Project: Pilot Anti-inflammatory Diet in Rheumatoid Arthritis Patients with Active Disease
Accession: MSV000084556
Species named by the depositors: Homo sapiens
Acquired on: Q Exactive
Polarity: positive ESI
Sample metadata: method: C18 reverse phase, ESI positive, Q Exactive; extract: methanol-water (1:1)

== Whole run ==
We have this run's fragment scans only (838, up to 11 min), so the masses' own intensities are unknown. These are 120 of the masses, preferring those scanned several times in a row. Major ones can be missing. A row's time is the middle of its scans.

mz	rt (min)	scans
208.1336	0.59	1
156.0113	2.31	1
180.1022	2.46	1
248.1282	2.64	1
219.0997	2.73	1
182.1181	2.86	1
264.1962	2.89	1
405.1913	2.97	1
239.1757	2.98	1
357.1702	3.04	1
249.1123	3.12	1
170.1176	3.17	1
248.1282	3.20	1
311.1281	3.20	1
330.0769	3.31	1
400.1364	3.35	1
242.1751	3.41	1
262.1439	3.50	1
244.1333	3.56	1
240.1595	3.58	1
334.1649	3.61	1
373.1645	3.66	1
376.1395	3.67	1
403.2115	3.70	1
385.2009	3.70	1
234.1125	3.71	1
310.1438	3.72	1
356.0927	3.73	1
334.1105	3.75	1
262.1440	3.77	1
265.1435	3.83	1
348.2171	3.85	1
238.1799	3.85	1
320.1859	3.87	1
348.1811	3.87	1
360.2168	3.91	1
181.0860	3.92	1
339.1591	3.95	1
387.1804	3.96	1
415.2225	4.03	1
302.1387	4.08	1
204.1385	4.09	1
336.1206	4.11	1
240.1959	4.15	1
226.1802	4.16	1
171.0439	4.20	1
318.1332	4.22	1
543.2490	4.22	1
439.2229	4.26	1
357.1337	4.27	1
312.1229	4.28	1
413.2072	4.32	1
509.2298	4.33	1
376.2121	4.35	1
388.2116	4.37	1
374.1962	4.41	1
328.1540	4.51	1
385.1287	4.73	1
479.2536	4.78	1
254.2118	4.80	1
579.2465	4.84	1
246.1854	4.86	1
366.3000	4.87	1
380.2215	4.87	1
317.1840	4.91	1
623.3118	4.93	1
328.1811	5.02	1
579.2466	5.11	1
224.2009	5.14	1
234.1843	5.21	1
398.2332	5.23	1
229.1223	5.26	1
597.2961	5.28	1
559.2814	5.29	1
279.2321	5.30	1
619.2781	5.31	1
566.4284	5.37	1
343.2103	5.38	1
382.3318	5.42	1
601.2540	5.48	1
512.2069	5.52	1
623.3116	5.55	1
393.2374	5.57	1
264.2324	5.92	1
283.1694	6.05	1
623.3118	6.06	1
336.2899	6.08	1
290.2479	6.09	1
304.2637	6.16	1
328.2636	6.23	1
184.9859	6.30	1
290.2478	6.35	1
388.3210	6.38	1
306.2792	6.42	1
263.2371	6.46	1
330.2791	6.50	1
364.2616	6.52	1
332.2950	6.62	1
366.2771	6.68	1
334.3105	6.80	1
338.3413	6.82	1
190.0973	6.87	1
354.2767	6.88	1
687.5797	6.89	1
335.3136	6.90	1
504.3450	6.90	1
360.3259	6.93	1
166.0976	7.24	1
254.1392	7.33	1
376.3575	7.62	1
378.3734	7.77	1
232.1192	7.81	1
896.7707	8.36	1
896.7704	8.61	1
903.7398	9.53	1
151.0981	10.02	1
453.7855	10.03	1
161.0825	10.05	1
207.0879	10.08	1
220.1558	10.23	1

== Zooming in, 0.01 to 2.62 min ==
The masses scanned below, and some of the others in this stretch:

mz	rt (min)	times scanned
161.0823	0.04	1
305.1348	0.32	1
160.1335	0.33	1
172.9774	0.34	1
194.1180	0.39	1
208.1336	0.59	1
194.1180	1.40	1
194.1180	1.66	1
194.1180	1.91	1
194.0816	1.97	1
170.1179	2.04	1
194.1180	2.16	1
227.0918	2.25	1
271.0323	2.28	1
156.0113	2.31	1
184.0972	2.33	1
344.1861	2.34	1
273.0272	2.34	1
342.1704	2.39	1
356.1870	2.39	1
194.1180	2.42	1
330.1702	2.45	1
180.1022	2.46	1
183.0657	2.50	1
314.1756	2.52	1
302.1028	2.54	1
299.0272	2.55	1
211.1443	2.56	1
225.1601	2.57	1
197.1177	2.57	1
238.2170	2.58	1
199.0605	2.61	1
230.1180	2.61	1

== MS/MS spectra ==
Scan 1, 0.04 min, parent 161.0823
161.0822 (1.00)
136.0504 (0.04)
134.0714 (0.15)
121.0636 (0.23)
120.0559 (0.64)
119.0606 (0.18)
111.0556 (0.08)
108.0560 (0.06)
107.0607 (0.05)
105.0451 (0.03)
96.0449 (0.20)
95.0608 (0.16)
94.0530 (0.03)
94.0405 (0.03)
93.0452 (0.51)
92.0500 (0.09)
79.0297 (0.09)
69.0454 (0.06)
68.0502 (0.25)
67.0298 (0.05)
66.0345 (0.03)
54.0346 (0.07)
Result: Ion formula C8H9N4+; adduct and structure open. (p = 1.00).
Peaks: m/z 54.0346 C3H4N+ (loss of C5H5N3) | m/z 66.0345 C4H4N+ (loss of C4H5N3) | m/z 67.0298 C3H3N2+ (loss of C5H6N2) | m/z 68.0502 C4H6N+ (loss of C4H3N3) | m/z 69.0454 C3H5N2+ (loss of C5H4N2) | m/z 79.0297 C4H3N2+ (loss of C4H6N2) | m/z 92.0500 C6H6N+ (loss of C2H3N3) | m/z 93.0452 C5H5N2+ (loss of C3H4N2) | m/z 94.0405 C4H4N3+ (loss of C4H5N) | m/z 95.0608 C5H7N2+ (loss of C3H2N2) | m/z 105.0451 C6H5N2+ (loss of C2H4N2) | m/z 107.0607 C6H7N2+ (loss of C2H2N2) | m/z 108.0560 C5H6N3+ (loss of C3H3N) | m/z 119.0606 C7H7N2+ (loss of CH2N2) | m/z 120.0559 C6H6N3+ (loss of C2H3N) | m/z 121.0636 C6H7N3+• | m/z 134.0714 C7H8N3+ (loss of HCN) | m/z 161.0822 C8H9N4+ (precursor)

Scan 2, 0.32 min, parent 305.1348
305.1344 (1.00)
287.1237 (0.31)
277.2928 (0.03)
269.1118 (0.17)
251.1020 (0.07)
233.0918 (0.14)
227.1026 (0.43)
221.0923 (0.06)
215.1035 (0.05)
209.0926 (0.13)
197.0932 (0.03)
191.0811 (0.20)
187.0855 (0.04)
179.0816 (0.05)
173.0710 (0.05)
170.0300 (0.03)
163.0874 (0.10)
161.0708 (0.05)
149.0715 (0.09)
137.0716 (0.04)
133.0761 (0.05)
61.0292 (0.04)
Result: Likely Deoxyfructosazine, OCC(O)C(O)Cc1cnc(C(O)C(O)C(O)CO)cn1 or a close isomer (C12H20N2O7, [M+H]+). (p = 0.74). Likely class: Diazines.
Structure candidates for C12H20N2O7 [M+H]+, most likely first: Deoxyfructosazine, OCC(O)C(O)Cc1cnc(C(O)C(O)C(O)CO)cn1 0.11 | OCC(O)C(O)Cc1cncc(C(O)C(O)C(O)CO)n1 0.11 | not listed 0.78
Peaks: m/z 61.0292 C2H5O2+ | m/z 133.0761 C8H9N2+ | m/z 137.0716 C7H9N2O+ (loss of C5H12O6) | m/z 149.0715 C8H9N2O+ | m/z 161.0708 C9H9N2O+ | m/z 163.0874 C9H11N2O+ | m/z 170.0300 C3H8NO7+ (loss of C9H13N) | m/z 173.0710 C10H9N2O+ | m/z 179.0816 C9H11N2O2+ | m/z 191.0811 C10H11N2O2+ | m/z 197.0932 C9H13N2O3+ (loss of C3H8O4) | m/z 209.0926 C10H13N2O3+ | m/z 215.1035 C9H15N2O4+ (loss of C3H6O3) | m/z 221.0923 C11H13N2O3+ | m/z 227.1026 C10H15N2O4+ (loss of C2H6O3) | m/z 233.0918 C12H13N2O3+ | m/z 287.1237 C12H19N2O6+ (loss of H2O) | m/z 305.1344 C12H21N2O7+ (precursor)

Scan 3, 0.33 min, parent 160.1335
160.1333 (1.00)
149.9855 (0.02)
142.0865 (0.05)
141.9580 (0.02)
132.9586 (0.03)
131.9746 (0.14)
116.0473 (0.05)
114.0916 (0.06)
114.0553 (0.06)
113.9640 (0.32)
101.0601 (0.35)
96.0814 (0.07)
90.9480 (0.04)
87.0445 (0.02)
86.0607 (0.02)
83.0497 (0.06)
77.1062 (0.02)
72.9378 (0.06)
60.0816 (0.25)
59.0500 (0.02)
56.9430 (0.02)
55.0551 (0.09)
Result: Ion formula C8H18NO2+; adduct and structure open. A better scan would help confirm this. (p = 0.98).
Peaks: m/z 55.0551 C4H7+ (loss of C4H11NO2) | m/z 59.0500 C3H7O+ (loss of C5H11NO) | m/z 60.0816 C3H10N+ (loss of C5H8O2) | m/z 83.0497 C5H7O+ | m/z 86.0607 C4H8NO+ (loss of C4H10O) | m/z 87.0445 C4H7O2+ (loss of C4H11N) | m/z 96.0814 C6H10N+ | m/z 101.0601 C5H9O2+ (loss of C3H9N) | m/z 114.0916 C6H12NO+ (loss of C2H6O) | m/z 160.1333 C8H18NO2+ (precursor)

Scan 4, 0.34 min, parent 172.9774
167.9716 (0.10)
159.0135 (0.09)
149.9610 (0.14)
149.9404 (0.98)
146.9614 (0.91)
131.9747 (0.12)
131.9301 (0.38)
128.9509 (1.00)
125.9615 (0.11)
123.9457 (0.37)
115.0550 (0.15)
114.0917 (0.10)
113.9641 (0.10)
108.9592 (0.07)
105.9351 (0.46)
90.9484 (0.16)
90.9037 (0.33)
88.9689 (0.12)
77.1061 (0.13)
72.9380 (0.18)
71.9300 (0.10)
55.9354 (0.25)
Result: Likely inorganic or metal-containing ion. (p = 0.80)

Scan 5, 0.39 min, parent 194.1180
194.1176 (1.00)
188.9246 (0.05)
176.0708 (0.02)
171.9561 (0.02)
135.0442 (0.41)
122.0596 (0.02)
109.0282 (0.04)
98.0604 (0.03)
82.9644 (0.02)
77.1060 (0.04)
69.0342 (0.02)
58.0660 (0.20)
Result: [M]+ of C11H16NO2; best candidate, uncertain: (4-carboxyphenyl)methyl-trimethylazanium, C[N+](C)(C)Cc1ccc(C(=O)O)cc1. (p = 0.55).
Structure candidates for C11H16NO2 [M]+, most likely first: (4-carboxyphenyl)methyl-trimethylazanium, C[N+](C)(C)Cc1ccc(C(=O)O)cc1 0.55 | (3-carboxyphenyl)methyl-trimethylazanium, C[N+](C)(C)Cc1cccc(C(=O)O)c1 0.06 | not listed 0.39
Peaks: m/z 58.0660 C3H8N+ (loss of C8H8O2) | m/z 69.0342 C4H5O+ (loss of C7H11NO) | m/z 98.0604 C5H8NO+ (loss of C6H8O) | m/z 109.0282 C6H5O2+ (loss of C5H11N) | m/z 122.0596 C7H8NO+ (loss of C4H8O) | m/z 135.0442 C8H7O2+ (loss of C3H9N) | m/z 194.1176 C11H16NO2+ (precursor)

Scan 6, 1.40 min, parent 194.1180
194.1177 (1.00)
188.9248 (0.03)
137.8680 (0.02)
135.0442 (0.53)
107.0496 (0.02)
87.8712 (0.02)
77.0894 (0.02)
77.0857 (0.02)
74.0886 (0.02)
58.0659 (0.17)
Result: [M]+ of C11H16NO2; best candidate, uncertain: (4-carboxyphenyl)methyl-trimethylazanium, C[N+](C)(C)Cc1ccc(C(=O)O)cc1. (p = 0.57).
Structure candidates for C11H16NO2 [M]+, most likely first: (4-carboxyphenyl)methyl-trimethylazanium, C[N+](C)(C)Cc1ccc(C(=O)O)cc1 0.57 | (3-carboxyphenyl)methyl-trimethylazanium, C[N+](C)(C)Cc1cccc(C(=O)O)c1 0.06 | not listed 0.37
Peaks: m/z 58.0659 C3H8N+ (loss of C8H8O2) | m/z 135.0442 C8H7O2+ (loss of C3H9N) | m/z 194.1177 C11H16NO2+ (precursor)

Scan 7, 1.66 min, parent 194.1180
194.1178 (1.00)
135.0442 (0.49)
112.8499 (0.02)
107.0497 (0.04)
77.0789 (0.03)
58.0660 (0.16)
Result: [M]+ of C11H16NO2; best candidate, uncertain: (4-carboxyphenyl)methyl-trimethylazanium, C[N+](C)(C)Cc1ccc(C(=O)O)cc1. (p = 0.58).
Structure candidates for C11H16NO2 [M]+, most likely first: (4-carboxyphenyl)methyl-trimethylazanium, C[N+](C)(C)Cc1ccc(C(=O)O)cc1 0.58 | (3-carboxyphenyl)methyl-trimethylazanium, C[N+](C)(C)Cc1cccc(C(=O)O)c1 0.06 | not listed 0.36
Peaks: m/z 58.0660 C3H8N+ (loss of C8H8O2) | m/z 107.0497 C7H7O+ (loss of C4H9NO) | m/z 135.0442 C8H7O2+ (loss of C3H9N) | m/z 194.1178 C11H16NO2+ (precursor)

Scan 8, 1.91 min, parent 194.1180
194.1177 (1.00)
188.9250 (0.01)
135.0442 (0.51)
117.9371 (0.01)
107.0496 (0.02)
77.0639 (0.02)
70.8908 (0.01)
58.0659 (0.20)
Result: [M]+ of C11H16NO2; best candidate, uncertain: (4-carboxyphenyl)methyl-trimethylazanium, C[N+](C)(C)Cc1ccc(C(=O)O)cc1. (p = 0.58).
Structure candidates for C11H16NO2 [M]+, most likely first: (4-carboxyphenyl)methyl-trimethylazanium, C[N+](C)(C)Cc1ccc(C(=O)O)cc1 0.58 | (3-carboxyphenyl)methyl-trimethylazanium, C[N+](C)(C)Cc1cccc(C(=O)O)c1 0.06 | not listed 0.36
Peaks: m/z 58.0659 C3H8N+ (loss of C8H8O2) | m/z 107.0496 C7H7O+ (loss of C4H9NO) | m/z 135.0442 C8H7O2+ (loss of C3H9N) | m/z 194.1177 C11H16NO2+ (precursor)

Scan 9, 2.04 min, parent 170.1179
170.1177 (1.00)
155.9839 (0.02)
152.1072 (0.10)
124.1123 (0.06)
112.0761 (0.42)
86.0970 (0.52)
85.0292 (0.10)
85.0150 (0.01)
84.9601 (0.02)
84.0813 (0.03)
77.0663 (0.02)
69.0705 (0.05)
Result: Ion formula C9H16NO2+; adduct and structure open. (p = 0.99). Likely class: Piperidines.
Peaks: m/z 69.0705 C5H9+ (loss of C4H7NO2) | m/z 84.0813 C5H10N+ (loss of C4H6O2) | m/z 85.0292 C4H5O2+ (loss of C5H11N) | m/z 86.0970 C5H12N+ (loss of C4H4O2) | m/z 112.0761 C6H10NO+ (loss of C3H6O) | m/z 124.1123 C8H14N+ (loss of CH2O2) | m/z 152.1072 C9H14NO+ (loss of H2O) | m/z 170.1177 C9H16NO2+ (precursor)

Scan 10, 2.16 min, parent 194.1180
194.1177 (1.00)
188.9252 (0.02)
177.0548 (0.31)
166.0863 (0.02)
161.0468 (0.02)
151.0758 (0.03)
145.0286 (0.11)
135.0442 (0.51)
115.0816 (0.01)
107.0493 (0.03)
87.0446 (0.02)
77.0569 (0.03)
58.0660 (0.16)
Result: Ion formula probably C11H16NO2+. (p = 0.79).
Structure candidates for C11H16NO2 [M]+, most likely first: (4-carboxyphenyl)methyl-trimethylazanium, C[N+](C)(C)Cc1ccc(C(=O)O)cc1 0.16 | not listed 0.84
Peaks: m/z 58.0660 C3H8N+ (loss of C8H8O2) | m/z 107.0493 C7H7O+ (loss of C4H9NO) | m/z 135.0442 C8H7O2+ (loss of C3H9N) | m/z 151.0758 C9H11O2+ (loss of C2H5N) | m/z 194.1177 C11H16NO2+ (precursor)

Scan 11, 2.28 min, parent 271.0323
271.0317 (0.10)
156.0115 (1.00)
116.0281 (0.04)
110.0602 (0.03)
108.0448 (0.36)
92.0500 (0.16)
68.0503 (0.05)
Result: Level 2: sulfamethizole | C9H10N4O2S2 | [M+H]+ | Cc1nnc(NS(=O)(=O)c2ccc(N)cc2)s1 A positional isomer or stereoisomer could give the same spectrum. Belongs to Benzenoids / Benzene and substituted derivatives.
Peaks: m/z 68.0503 C4H6N+ | m/z 92.0500 C6H6N+ (piece *c1ccc(N)cc1) | m/z 108.0448 C6H6NO+ (loss of C3H5N3OS2) | m/z 110.0602 C6H8NO+ (loss of C3H3N3OS2) | m/z 116.0281 C3H6N3S+ (loss of C6H5NO2S) | m/z 156.0115 C6H6NO2S+ (piece *S(=O)(=O)c1ccc(N)cc1) | m/z 271.0317 C9H11N4O2S2+ (precursor)

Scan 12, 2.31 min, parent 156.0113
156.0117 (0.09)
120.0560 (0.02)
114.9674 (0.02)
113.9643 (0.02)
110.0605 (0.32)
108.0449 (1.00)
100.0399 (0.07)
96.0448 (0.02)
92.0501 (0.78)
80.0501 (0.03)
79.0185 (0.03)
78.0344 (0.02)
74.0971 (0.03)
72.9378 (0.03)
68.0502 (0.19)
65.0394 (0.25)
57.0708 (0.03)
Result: [M+H-H2O]+ of C6H7NO3S, probably Sulfanilic acid, Nc1ccc(S(=O)(=O)O)cc1. (p = 0.86). Likely class: Benzene and substituted derivatives.
Structure candidates for C6H7NO3S [M+H-H2O]+, most likely first: Sulfanilic acid, Nc1ccc(S(=O)(=O)O)cc1 0.86 | not listed 0.14
Peaks: m/z 65.0394 C5H5+ (loss of CHNO2S) | m/z 68.0502 C4H6N+ (loss of C2O2S) | m/z 92.0501 C6H6N+ (piece *c1ccc(N)cc1) | m/z 108.0449 C6H6NO+ (loss of OS) | m/z 156.0117 C6H6NO2S+ (precursor)

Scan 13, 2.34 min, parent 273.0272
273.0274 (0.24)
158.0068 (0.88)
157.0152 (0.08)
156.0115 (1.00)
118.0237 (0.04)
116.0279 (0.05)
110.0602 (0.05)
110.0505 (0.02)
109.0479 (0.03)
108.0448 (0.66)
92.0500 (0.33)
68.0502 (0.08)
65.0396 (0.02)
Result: Small ions: 110.0602 C6H8NO+, 108.0448 C6H6NO+, 92.0500 C6H6N+.

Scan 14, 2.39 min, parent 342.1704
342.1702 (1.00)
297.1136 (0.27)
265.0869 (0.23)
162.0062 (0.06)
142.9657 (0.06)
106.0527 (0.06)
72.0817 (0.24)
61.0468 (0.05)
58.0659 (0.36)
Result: Ion formula C20H24NO4+; adduct and structure open. (p = 1.00).
Peaks: m/z 58.0659 C3H8N+ | m/z 72.0817 C4H10N+ | m/z 265.0869 C17H13O3+ | m/z 297.1136 C18H17O4+ (loss of C2H7N) | m/z 342.1702 C20H24NO4+ (precursor)

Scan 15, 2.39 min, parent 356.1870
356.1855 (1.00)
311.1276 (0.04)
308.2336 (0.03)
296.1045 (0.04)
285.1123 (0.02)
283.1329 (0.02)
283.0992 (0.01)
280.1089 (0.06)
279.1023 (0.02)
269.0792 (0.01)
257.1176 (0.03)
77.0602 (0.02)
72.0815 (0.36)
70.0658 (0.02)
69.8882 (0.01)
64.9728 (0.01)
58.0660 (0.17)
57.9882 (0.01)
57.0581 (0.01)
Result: Ion C21H26NO4+, likely [M]+ of C21H26NO4; structure open. (p = 0.76).
Structure candidates for C21H26NO4 [M]+, most likely first: COC1=CC23CC[N+](C)(C)C(Cc4cc(OC)c(OC)cc42)C3=CC1=O (in silico) 0.19 | COC1=CC23CC[N+](C)(C)C(Cc4ccc(OC)c(OC)c42)C3=CC1=O 0.06 | not listed 0.75
Peaks: m/z 58.0660 C3H8N+ | m/z 70.0658 C4H8N+ | m/z 72.0815 C4H10N+ | m/z 77.0602 C3H9O2+ | m/z 257.1176 C16H17O3+ (loss of C5H9NO) | m/z 279.1023 C18H15O3+ | m/z 283.1329 C18H19O3+ (loss of C3H7NO) | m/z 285.1123 C17H17O4+ (loss of C4H9N) | m/z 296.1045 C18H16O4+• | m/z 311.1276 C19H19O4+ (loss of C2H7N) | m/z 356.1855 C21H26NO4+ (precursor)

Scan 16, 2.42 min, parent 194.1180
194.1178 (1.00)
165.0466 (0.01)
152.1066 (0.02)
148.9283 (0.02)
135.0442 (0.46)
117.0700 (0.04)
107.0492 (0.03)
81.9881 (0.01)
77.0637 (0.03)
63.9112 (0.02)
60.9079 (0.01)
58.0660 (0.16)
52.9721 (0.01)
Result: [M]+ of C11H16NO2; best candidate, uncertain: (4-carboxyphenyl)methyl-trimethylazanium, C[N+](C)(C)Cc1ccc(C(=O)O)cc1. (p = 0.56).
Structure candidates for C11H16NO2 [M]+, most likely first: (4-carboxyphenyl)methyl-trimethylazanium, C[N+](C)(C)Cc1ccc(C(=O)O)cc1 0.56 | (3-carboxyphenyl)methyl-trimethylazanium, C[N+](C)(C)Cc1cccc(C(=O)O)c1 0.06 | not listed 0.38
Peaks: m/z 58.0660 C3H8N+ (loss of C8H8O2) | m/z 107.0492 C7H7O+ (loss of C4H9NO) | m/z 117.0700 C9H9+ (loss of C2H7NO2) | m/z 135.0442 C8H7O2+ (loss of C3H9N) | m/z 152.1066 C9H14NO+ (loss of C2H2O) | m/z 194.1178 C11H16NO2+ (precursor)

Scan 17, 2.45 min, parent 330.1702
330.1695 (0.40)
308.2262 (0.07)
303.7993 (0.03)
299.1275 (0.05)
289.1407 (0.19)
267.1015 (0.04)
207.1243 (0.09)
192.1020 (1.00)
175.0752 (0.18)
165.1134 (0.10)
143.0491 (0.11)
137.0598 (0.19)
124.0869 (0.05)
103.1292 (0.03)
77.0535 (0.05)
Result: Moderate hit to Reticuline, COc1ccc(CC2c3cc(O)c(OC)cc3CCN2C)cc1O; C19H23NO4 as [M+H]+. The formula is firmer than the structure. Compound class: Organoheterocyclic compounds / Isoquinolines and derivatives.
Peaks: m/z 137.0598 C8H9O2+ (loss of C11H15NO2) | m/z 143.0491 C10H7O+ (loss of C9H17NO3) | m/z 175.0752 C11H11O2+ (loss of C8H13NO2) | m/z 192.1020 C11H14NO2+ (loss of C8H10O2) | m/z 267.1015 C17H15O3+ | m/z 299.1275 C18H19O4+ (loss of CH5N) | m/z 330.1695 C19H24NO4+ (precursor)

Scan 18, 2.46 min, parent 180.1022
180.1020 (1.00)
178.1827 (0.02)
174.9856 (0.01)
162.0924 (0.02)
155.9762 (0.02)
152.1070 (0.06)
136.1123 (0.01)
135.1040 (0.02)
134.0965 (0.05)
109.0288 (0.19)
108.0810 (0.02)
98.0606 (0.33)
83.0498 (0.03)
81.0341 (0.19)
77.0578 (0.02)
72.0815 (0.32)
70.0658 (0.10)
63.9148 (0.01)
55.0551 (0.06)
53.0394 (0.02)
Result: Ion C10H14NO2+, likely [M+H]+ of C10H13NO2; structure open. (p = 0.87).
Structure candidates for C10H13NO2 [M+H]+, most likely first: 2-(furan-2-yl)-1-pyrrolidin-1-ylethanone, O=C(Cc1ccco1)N1CCCC1 0.22 | not listed 0.78
Peaks: m/z 53.0394 C4H5+ (loss of C6H9NO2) | m/z 55.0551 C4H7+ (loss of C6H7NO2) | m/z 70.0658 C4H8N+ (loss of C6H6O2) | m/z 72.0815 C4H10N+ (loss of C6H4O2) | m/z 81.0341 C5H5O+ (loss of C5H9NO) | m/z 83.0498 C5H7O+ (loss of C5H7NO) | m/z 98.0606 C5H8NO+ (loss of C5H6O) | m/z 108.0810 C7H10N+ (loss of C3H4O2) | m/z 109.0288 C6H5O2+ (loss of C4H9N) | m/z 134.0965 C9H12N+ (loss of CH2O2) | m/z 136.1123 C9H14N+ (loss of CO2) | m/z 152.1070 C9H14NO+ (loss of CO) | m/z 162.0924 C10H12NO+ (loss of H2O) | m/z 180.1020 C10H14NO2+ (precursor)

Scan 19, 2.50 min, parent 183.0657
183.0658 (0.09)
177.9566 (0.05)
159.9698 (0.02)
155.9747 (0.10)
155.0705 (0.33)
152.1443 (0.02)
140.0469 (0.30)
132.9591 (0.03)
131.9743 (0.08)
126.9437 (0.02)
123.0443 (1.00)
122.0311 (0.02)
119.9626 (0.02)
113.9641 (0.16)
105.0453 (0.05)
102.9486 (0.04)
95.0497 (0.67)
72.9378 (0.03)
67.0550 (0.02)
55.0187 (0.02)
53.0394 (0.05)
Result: Level 2: Syringaldehyde | C9H10O4 | [M+H]+ | COc1cc(C=O)cc(OC)c1O A positional isomer or stereoisomer could give the same spectrum. Belongs to Benzenoids / Phenols.
Peaks: m/z 53.0394 C4H5+ (loss of C5H6O4) | m/z 55.0187 C3H3O+ (loss of C6H8O3) | m/z 67.0550 C5H7+ (loss of C4H4O4) | m/z 95.0497 C6H7O+ (loss of C3H4O3) | m/z 123.0443 C7H7O2+ (loss of C2H4O2) | m/z 140.0469 C7H8O3+• | m/z 155.0705 C8H11O3+ (loss of CO) | m/z 183.0658 C9H11O4+ (precursor)

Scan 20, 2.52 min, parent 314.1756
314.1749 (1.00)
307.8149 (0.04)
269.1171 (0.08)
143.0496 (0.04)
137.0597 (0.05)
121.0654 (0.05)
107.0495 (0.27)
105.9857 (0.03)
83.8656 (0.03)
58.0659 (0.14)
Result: Likely Lotusine, COc1cc2c(cc1O)CC[N+](C)(C)C2Cc1ccc(O)cc1 or a close isomer (C19H24NO3, [M]+). (p = 0.90). Likely class: Isoquinolines and derivatives.
Structure candidates, most likely first: Lotusine, COc1cc2c(cc1O)CC[N+](C)(C)C2Cc1ccc(O)cc1 as [M]+ 0.26 | Magnocurarine, COc1cc2c(cc1O)C(Cc1ccc([O-])cc1)[N+](C)(C)CC2 as [M]+ 0.12 | Oblongine, COc1ccc2c(c1O)C(Cc1ccc(O)cc1)[N+](C)(C)CC2 as [M]+ 0.08 | not listed 0.54
Peaks: m/z 58.0659 C3H8N+ | m/z 107.0495 C7H7O+ | m/z 121.0654 C8H9O+ (loss of C11H15NO2) | m/z 137.0597 C8H9O2+ (loss of C11H15NO) | m/z 143.0496 C10H7O+ (loss of C9H17NO2) | m/z 269.1171 C17H17O3+ (loss of C2H7N) | m/z 314.1749 C19H24NO3+ (precursor)

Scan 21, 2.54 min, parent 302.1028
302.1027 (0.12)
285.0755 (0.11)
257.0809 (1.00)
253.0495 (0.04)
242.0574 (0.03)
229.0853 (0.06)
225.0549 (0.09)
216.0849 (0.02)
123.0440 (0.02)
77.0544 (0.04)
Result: Ion formula probably C16H16NO5+. (p = 0.69).
Peaks: m/z 225.0549 C14H9O3+ (loss of C2H7NO2) | m/z 253.0495 C15H9O4+ | m/z 257.0809 C15H13O4+ (loss of CH3NO) | m/z 285.0755 C16H13O5+ (loss of NH3) | m/z 302.1027 C16H16NO5+ (precursor)

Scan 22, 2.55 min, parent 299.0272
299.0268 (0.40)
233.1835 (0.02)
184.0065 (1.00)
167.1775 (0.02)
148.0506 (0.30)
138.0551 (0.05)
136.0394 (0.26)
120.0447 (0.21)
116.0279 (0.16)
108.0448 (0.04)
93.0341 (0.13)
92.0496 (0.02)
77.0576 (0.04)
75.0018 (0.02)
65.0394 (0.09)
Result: Ion C10H11N4O3S2+, likely [M+H]+ of C10H10N4O3S2; structure open. (p = 1.00). Likely class: Benzene and substituted derivatives.
Structure candidates for C10H10N4O3S2 [M+H]+, most likely first: Cc1nnc(NS(=O)(=O)c2ccc(NC=O)cc2)s1 (in silico) 0.22 | not listed 0.78
Peaks: m/z 65.0394 C5H5+ | m/z 93.0341 C6H5O+ | m/z 108.0448 C6H6NO+ (loss of C4H5N3O2S2) | m/z 116.0279 C3H6N3S+ (loss of C7H5NO3S) | m/z 120.0447 C7H6NO+ (loss of C3H5N3O2S2) | m/z 136.0394 C7H6NO2+ (loss of C3H5N3OS2) | m/z 138.0551 C7H8NO2+ (loss of C3H3N3OS2) | m/z 148.0506 C7H6N3O+ (loss of C3H5NO2S2) | m/z 184.0065 C7H6NO3S+ (loss of C3H5N3S) | m/z 299.0268 C10H11N4O3S2+ (precursor)

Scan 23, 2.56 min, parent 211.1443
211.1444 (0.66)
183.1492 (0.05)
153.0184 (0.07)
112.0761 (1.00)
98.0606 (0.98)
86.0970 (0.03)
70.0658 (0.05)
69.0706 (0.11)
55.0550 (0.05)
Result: Ion C11H19N2O2+, likely [M+H]+ of C11H18N2O2; structure open. (p = 0.88).
Peaks: m/z 55.0550 C4H7+ (loss of C7H12N2O2) | m/z 69.0706 C5H9+ (loss of C6H10N2O2) | m/z 70.0658 C4H8N+ (loss of C7H11NO2) | m/z 98.0606 C5H8NO+ (loss of C6H11NO) | m/z 112.0761 C6H10NO+ (loss of C5H9NO) | m/z 183.1492 C10H19N2O+ (loss of CO) | m/z 211.1444 C11H19N2O2+ (precursor)

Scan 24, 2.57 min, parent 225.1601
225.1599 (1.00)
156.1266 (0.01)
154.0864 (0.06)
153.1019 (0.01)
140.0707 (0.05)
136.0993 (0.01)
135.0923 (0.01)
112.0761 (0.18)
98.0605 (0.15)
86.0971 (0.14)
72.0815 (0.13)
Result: [M+H]+ of C12H20N2O2; best candidate, uncertain: 1-piperidin-1-yl-3-pyrrolidin-1-ylpropane-1,3-dione, O=C(CC(=O)N1CCCC1)N1CCCCC1. (p = 0.60).
Structure candidates for C12H20N2O2 [M+H]+, most likely first: 1-piperidin-1-yl-3-pyrrolidin-1-ylpropane-1,3-dione, O=C(CC(=O)N1CCCC1)N1CCCCC1 0.60 | not listed 0.40
Peaks: m/z 72.0815 C4H10N+ (loss of C8H11NO2) | m/z 86.0971 C5H12N+ (loss of C7H9NO2) | m/z 98.0605 C5H8NO+ (loss of C7H13NO) | m/z 112.0761 C6H10NO+ (loss of C6H11NO) | m/z 135.0923 C8H11N2+ (loss of C4H10O2) | m/z 140.0707 C7H10NO2+ (loss of C5H11N) | m/z 153.1019 C8H13N2O+ (loss of C4H8O) | m/z 154.0864 C8H12NO2+ (loss of C4H9N) | m/z 225.1599 C12H21N2O2+ (precursor)

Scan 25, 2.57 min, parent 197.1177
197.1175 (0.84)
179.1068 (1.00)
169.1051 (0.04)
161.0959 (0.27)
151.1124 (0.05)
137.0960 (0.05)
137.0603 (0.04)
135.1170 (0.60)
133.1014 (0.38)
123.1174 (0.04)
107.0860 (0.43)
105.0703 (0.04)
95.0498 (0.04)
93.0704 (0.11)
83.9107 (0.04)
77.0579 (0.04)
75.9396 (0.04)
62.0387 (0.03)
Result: Level 2: Loliolide | C11H16O3 | [M+H]+ | C1C(O)CC2(C)OC(=O)C=C2C1(C)C Stereochemistry is not determined. Class: Benzofurans.
Peaks: m/z 93.0704 C7H9+ (loss of C4H8O3) | m/z 95.0498 C6H7O+ (loss of C5H10O2) | m/z 105.0703 C8H9+ (loss of C3H8O3) | m/z 107.0860 C8H11+ (loss of C3H6O3) | m/z 123.1174 C9H15+ (loss of C2H2O3) | m/z 133.1014 C10H13+ (loss of CH2O2 + H2O) | m/z 135.1170 C10H15+ (loss of CH2O3) | m/z 137.0603 C8H9O2+ (loss of C3H8O) | m/z 137.0960 C9H13O+ (loss of C2H4O2) | m/z 151.1124 C10H15O+ (loss of CH2O2) | m/z 161.0959 C11H13O+ (loss of 2 H2O) | m/z 179.1068 C11H15O2+ (loss of H2O) | m/z 197.1175 C11H17O3+ (precursor)

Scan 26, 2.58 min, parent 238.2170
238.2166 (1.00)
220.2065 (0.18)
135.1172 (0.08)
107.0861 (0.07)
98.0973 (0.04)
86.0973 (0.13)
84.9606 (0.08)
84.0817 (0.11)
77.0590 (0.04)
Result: Ion C15H28NO+, likely [M+H]+ of C15H27NO; structure open. (p = 0.93).
Structure candidates for C15H27NO [M+H]+, most likely first: 1-methyl-2-piperidin-1-yl-4-prop-1-en-2-ylcyclohexan-1-ol, C=C(C)C1CCC(C)(O)C(N2CCCCC2)C1 0.26 | 4,7,7-trimethyl-3-piperidin-1-ylbicyclo[2.2.1]heptan-2-ol, CC1(C)C2CCC1(C)C(N1CCCCC1)C2O 0.15 | C=C(C)C1CCC(C)(O)C(N2CC2C(C)C)C1 0.12 | 2,6,6-trimethyl-3-piperidin-1-ylbicyclo[3.1.1]heptan-2-ol, CC1(C)C2CC(N3CCCCC3)C(C)(O)C1C2 0.11 | CC1(C)C2CCC1(CN1CCCCC1)C(O)C2 0.09 | not listed 0.27
Peaks: m/z 84.0817 C5H10N+ (loss of C10H18O) | m/z 86.0973 C5H12N+ (loss of C10H16O) | m/z 98.0973 C6H12N+ (loss of C9H16O) | m/z 107.0861 C8H11+ (loss of C7H17NO) | m/z 135.1172 C10H15+ (loss of C5H13NO) | m/z 220.2065 C15H26N+ (loss of H2O) | m/z 238.2166 C15H28NO+ (precursor)

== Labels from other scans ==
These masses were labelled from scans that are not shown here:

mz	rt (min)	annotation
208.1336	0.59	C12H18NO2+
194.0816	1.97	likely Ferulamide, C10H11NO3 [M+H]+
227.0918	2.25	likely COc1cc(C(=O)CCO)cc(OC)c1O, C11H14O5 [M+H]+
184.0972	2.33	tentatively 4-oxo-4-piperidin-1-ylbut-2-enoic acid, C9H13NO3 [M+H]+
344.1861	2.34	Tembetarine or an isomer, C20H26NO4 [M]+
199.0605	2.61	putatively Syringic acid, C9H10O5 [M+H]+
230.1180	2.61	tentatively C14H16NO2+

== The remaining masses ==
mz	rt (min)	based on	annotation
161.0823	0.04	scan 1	C8H9N4+
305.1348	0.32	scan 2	likely Deoxyfructosazine or an isomer, C12H20N2O7 [M+H]+
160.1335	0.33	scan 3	probably C8H18NO2+
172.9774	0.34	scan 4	probably an inorganic or metal-containing ion
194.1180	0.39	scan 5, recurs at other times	tentatively (4-carboxyphenyl)methyl-trimethylazanium, C11H16NO2 [M]+, usually a lab contaminant (perhaps background, or a peak's tail)
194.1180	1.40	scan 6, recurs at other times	tentatively (4-carboxyphenyl)methyl-trimethylazanium, C11H16NO2 [M]+, usually a lab contaminant (perhaps background, or a peak's tail)
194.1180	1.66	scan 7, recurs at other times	tentatively (4-carboxyphenyl)methyl-trimethylazanium, C11H16NO2 [M]+, usually a lab contaminant (perhaps background, or a peak's tail)
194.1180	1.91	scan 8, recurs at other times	tentatively (4-carboxyphenyl)methyl-trimethylazanium, C11H16NO2 [M]+, usually a lab contaminant (perhaps background, or a peak's tail)
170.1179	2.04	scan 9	C9H16NO2+
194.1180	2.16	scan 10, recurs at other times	tentatively C11H16NO2+ (perhaps background, or a peak's tail)
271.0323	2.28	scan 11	putatively sulfamethizole, C9H10N4O2S2 [M+H]+, often an added standard
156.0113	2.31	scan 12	likely Sulfanilic acid, C6H7NO3S [M+H-H2O]+, usually a lab contaminant
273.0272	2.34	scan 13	unassigned
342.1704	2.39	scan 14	C20H24NO4+
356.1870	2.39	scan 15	probably C21H26NO4 [M]+
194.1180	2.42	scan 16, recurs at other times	tentatively (4-carboxyphenyl)methyl-trimethylazanium, C11H16NO2 [M]+, usually a lab contaminant (perhaps background, or a peak's tail)
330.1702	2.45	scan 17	tentatively Reticuline or an isomer, C19H23NO4 [M+H]+
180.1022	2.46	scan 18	probably C10H13NO2 [M+H]+
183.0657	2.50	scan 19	putatively Syringaldehyde, C9H10O4 [M+H]+
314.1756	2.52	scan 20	likely Lotusine or an isomer, C19H24NO3 [M]+
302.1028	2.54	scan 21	tentatively C16H16NO5+
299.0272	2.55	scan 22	probably C10H10N4O3S2 [M+H]+
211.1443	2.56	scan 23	probably C11H18N2O2 [M+H]+
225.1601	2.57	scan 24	tentatively 1-piperidin-1-yl-3-pyrrolidin-1-ylpropane-1,3-dione, C12H20N2O2 [M+H]+
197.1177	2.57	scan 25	putatively Loliolide, C11H16O3 [M+H]+
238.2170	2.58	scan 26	probably C15H27NO [M+H]+